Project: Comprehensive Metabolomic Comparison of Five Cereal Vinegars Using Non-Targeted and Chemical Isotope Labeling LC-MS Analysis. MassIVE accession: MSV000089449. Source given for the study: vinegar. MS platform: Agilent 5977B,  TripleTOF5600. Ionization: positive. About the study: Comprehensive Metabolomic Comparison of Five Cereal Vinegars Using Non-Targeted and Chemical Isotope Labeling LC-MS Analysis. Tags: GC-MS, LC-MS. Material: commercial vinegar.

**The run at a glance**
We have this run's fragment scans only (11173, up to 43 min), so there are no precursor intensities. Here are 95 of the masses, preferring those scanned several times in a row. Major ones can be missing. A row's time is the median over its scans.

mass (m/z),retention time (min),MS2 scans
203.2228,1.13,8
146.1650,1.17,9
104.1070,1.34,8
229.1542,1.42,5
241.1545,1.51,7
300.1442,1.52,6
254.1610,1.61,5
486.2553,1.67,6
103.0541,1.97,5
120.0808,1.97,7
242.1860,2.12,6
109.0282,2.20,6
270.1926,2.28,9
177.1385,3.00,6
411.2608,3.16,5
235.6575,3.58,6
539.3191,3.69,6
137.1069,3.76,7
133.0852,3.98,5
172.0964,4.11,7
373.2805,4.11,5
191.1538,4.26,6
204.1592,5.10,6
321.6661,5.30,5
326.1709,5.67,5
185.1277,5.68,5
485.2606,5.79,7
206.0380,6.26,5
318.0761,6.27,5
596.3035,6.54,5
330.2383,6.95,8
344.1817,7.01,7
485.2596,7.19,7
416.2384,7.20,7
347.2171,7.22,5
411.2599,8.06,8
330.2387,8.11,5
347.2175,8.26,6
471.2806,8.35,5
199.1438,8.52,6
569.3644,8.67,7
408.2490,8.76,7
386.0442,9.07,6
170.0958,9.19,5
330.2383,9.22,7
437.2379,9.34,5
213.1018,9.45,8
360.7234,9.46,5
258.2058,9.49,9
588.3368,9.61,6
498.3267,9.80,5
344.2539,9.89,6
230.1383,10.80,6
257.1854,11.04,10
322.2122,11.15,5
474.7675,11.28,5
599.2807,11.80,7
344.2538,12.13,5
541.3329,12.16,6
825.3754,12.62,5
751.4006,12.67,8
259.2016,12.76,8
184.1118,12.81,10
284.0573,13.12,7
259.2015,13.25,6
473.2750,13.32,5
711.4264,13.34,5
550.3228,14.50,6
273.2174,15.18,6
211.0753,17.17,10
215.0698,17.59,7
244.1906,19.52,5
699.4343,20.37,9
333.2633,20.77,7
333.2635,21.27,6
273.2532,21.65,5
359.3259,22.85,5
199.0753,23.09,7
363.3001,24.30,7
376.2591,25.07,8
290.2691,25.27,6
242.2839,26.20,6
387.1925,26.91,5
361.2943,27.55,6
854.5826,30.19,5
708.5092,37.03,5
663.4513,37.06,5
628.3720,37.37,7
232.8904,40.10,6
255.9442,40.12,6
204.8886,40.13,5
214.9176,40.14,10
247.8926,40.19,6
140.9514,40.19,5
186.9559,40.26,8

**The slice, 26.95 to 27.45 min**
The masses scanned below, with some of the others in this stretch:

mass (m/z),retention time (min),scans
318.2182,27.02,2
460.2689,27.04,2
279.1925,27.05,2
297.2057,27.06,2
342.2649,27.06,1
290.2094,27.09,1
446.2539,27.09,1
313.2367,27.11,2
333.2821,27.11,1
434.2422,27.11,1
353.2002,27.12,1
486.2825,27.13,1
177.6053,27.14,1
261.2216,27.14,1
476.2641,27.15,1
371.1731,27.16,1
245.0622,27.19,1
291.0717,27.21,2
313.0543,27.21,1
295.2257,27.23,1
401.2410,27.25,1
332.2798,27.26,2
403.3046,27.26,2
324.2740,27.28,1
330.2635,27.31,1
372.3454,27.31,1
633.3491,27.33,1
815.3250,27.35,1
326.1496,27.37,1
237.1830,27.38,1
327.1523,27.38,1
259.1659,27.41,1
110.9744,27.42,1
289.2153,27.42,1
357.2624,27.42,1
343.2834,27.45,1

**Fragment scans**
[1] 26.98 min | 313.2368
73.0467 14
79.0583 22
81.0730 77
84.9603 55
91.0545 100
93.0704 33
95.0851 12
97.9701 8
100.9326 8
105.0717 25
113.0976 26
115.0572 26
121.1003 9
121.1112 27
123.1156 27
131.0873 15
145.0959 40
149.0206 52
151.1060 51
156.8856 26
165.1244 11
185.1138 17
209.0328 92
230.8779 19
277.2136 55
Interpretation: C18H33O4+; most likely C18H32O4 as [M+H]+. No structure assigned. Much of the strong signal is not assigned to this ion.

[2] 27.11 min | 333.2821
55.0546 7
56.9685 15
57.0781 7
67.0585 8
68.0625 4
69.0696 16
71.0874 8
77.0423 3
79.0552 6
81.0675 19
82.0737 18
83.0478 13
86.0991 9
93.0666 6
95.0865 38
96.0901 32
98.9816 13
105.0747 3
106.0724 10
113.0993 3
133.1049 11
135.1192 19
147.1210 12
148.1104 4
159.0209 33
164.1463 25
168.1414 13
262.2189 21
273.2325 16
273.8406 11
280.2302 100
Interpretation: Fragments with one fitting formula: 95.0865 C7H11+, 79.0552 C6H7+, 69.0696 C5H9+, 55.0546 C4H7+. No confident formula. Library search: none.

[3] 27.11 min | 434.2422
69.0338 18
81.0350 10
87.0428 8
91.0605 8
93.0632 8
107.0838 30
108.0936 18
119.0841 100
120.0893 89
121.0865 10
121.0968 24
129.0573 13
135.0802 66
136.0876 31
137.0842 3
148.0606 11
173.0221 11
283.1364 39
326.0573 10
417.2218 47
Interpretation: Fragments with one fitting formula: 121.0968 C4H13N2O2+, 121.0865 C5H13O3+. No confident formula. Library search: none.

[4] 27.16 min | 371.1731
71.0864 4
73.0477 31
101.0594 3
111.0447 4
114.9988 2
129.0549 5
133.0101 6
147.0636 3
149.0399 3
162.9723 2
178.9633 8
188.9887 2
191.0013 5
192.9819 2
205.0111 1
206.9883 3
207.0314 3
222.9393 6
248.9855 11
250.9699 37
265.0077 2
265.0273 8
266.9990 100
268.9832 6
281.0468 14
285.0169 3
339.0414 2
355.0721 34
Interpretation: Reads as siloxane background ion.

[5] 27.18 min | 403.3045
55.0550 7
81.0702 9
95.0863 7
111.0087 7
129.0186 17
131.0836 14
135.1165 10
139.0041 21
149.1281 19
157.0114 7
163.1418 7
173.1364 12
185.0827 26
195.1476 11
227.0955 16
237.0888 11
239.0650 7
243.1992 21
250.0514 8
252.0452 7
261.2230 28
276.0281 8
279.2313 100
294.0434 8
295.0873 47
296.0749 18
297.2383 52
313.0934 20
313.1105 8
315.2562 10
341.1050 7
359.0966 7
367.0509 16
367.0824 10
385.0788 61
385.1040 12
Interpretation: Tentative composition C22H43O6+.

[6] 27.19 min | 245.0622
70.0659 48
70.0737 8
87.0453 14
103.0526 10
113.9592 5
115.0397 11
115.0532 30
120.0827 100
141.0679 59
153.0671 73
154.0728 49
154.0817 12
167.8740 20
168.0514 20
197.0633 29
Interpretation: Fragments with one fitting formula: 115.0397 C5H7O3+, 87.0453 C4H7O2+. No confident formula. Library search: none.

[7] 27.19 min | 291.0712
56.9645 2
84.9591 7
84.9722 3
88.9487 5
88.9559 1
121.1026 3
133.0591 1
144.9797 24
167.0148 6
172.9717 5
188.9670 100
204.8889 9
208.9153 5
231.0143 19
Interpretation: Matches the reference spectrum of Isoprothiolane. Formula C12H18O4S2, ion [M+H]+, structure CC(C)OC(=O)C(C(=O)OC(C)C)=C1SCCS1.
Peak assignments: 231.0143: C9H11O3S2+ from *C(=O)C(C(=O)OC(C)C)=C1SCCS1; 188.9670: C6H5O3S2+; 172.9717: C6H5O2S2+

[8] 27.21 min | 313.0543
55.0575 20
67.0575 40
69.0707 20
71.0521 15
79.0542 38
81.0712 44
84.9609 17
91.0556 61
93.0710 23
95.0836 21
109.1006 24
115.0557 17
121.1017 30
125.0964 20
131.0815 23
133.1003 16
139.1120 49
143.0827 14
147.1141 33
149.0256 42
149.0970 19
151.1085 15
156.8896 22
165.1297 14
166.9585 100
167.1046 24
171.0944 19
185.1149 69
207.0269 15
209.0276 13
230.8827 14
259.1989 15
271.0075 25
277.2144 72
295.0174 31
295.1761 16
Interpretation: Appears at about the same time as scan 7, and the two masses fit one molecule, C12H18O4S2, as [M+H]+ there and [M+Na]+ here. Going by this scan only: Mass differences fit C3H6 to 271.0075. Fragments with one fitting formula: 131.0815 C5H11N2O2+, 93.0710 C7H9+, 79.0542 C6H7+, 69.0707 C5H9+. No confident formula. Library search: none.

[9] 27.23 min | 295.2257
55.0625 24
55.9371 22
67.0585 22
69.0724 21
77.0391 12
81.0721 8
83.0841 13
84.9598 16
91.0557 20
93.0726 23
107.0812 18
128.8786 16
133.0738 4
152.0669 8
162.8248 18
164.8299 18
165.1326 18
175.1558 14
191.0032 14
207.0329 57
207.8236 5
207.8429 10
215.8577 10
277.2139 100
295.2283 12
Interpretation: Composition C18H31O3+; not identified further.

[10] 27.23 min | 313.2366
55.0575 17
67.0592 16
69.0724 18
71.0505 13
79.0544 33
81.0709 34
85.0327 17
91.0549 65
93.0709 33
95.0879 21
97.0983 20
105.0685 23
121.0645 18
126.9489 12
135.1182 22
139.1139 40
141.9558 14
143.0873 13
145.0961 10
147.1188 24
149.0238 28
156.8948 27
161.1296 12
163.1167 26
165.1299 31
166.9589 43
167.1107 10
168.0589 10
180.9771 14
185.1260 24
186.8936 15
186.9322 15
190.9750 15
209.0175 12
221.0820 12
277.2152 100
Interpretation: Composition C18H33O4+; not identified further.

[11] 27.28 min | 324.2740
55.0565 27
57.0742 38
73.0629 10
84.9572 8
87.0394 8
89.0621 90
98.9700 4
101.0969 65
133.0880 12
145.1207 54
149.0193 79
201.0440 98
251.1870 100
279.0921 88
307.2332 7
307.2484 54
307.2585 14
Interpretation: Mass differences fit NH3 to 307.2484. Fragments with one fitting formula: 101.0969 C6H13O+. No confident formula. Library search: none.

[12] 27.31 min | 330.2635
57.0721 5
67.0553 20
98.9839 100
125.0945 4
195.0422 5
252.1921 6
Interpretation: Tentative composition C18H36NO4+.

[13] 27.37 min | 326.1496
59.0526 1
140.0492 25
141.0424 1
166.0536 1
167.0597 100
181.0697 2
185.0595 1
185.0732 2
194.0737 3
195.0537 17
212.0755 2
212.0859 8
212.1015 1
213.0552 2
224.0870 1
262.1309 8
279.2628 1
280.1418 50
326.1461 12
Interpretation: C18H20N3O3+; most likely C18H19N3O3 as [M+H]+. No structure assigned.
Peak assignments: 167.0597: C11H7N2+; 140.0492: C10H6N+

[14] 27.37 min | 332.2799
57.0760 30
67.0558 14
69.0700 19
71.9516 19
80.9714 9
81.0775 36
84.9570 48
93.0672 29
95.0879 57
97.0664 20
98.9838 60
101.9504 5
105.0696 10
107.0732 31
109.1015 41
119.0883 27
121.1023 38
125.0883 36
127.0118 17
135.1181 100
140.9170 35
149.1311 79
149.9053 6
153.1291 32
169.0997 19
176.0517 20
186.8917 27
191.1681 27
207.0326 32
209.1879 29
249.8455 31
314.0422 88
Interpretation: Fragments with one fitting formula: 121.1023 C9H13+, 109.1015 C8H13+, 105.0696 C8H9+, 69.0700 C5H9+. No confident formula. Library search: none.

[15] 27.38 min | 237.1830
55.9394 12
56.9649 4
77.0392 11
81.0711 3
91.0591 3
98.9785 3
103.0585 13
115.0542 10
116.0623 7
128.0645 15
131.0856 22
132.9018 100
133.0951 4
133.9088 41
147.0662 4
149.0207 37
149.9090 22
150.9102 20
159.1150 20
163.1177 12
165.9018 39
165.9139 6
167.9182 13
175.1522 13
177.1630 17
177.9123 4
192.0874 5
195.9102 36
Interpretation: Tentative composition C15H25O2+. Much of the strong signal is not assigned to this ion.

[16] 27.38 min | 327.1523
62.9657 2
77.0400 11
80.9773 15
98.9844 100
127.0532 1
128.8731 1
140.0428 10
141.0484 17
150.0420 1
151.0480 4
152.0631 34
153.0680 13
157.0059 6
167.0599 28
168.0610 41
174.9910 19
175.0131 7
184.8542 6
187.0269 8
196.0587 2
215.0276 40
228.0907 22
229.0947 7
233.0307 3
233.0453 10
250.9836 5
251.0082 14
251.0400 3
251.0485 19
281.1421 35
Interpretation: Composition C18H20N3O3+; not identified further. What was isolated is the M+1 isotope of that ion.

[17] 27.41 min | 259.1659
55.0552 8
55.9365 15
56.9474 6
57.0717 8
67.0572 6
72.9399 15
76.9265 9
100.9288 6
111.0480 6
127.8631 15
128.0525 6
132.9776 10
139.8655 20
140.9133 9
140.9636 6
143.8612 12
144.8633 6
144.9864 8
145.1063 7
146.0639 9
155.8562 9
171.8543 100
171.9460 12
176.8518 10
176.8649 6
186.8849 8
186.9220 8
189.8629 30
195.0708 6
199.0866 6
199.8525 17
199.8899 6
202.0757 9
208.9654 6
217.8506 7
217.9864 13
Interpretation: Fragments with one fitting formula: 55.0552 C4H7+. No confident formula. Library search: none.

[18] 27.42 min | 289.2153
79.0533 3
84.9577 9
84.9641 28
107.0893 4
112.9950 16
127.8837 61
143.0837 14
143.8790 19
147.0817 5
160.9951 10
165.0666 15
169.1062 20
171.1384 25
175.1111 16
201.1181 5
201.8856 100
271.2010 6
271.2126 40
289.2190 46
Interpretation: Tentative composition C19H29O2+. Much of the strong signal is not assigned to this ion.

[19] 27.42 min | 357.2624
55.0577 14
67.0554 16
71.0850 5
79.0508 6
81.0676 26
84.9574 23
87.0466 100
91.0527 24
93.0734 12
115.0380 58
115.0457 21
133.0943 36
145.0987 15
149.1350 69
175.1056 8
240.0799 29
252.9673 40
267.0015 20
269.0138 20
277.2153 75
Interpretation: Tentative composition C20H37O5+. The call may need more than this one scan. Much of the strong signal is not assigned to this ion.

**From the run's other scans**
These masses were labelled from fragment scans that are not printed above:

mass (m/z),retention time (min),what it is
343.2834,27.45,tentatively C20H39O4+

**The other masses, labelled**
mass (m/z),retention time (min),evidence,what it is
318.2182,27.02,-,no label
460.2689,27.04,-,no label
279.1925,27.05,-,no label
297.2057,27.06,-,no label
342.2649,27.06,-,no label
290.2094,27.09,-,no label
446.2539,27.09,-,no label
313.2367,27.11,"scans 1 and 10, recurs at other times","probably C18H32O4 [M+H]+ (the spectrum may be mixed) (perhaps background, or a peak's tail)"
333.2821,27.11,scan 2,no label
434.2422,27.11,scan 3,no label
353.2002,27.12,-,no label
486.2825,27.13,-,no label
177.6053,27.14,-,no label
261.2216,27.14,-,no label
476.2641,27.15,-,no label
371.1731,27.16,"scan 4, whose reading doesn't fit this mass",no label
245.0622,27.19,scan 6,no label
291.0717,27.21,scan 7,"putatively Isoprothiolane, C12H18O4S2 [M+H]+"
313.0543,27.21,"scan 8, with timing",probably [M+Na]+ of the molecule that gives 291.0717 (putatively Isoprothiolane)
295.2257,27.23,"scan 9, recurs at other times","probably C18H31O3+ (perhaps background, or a peak's tail)"
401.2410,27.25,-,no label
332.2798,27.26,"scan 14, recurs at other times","no label (perhaps background, or a peak's tail)"
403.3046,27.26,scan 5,tentatively C22H43O6+
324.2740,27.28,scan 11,no label
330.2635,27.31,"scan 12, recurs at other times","tentatively C18H36NO4+ (perhaps background, or a peak's tail)"
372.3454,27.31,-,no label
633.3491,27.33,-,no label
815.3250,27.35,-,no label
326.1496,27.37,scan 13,probably C18H19N3O3 [M+H]+
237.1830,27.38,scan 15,tentatively C15H25O2+ (the spectrum may be mixed)
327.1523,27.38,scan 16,perhaps an isotope peak of C18H20N3O3+
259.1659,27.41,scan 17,no label
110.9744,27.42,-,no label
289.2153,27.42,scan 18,tentatively C19H29O2+ (the spectrum may be mixed)
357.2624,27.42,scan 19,tentatively C20H37O5+ (the spectrum may be mixed)

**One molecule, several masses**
- At 27.21 min, 2 masses probably come from one molecule, putatively Isoprothiolane (C12H18O4S2): 291.0717 [M+H]+ and 313.0543 [M+Na]+.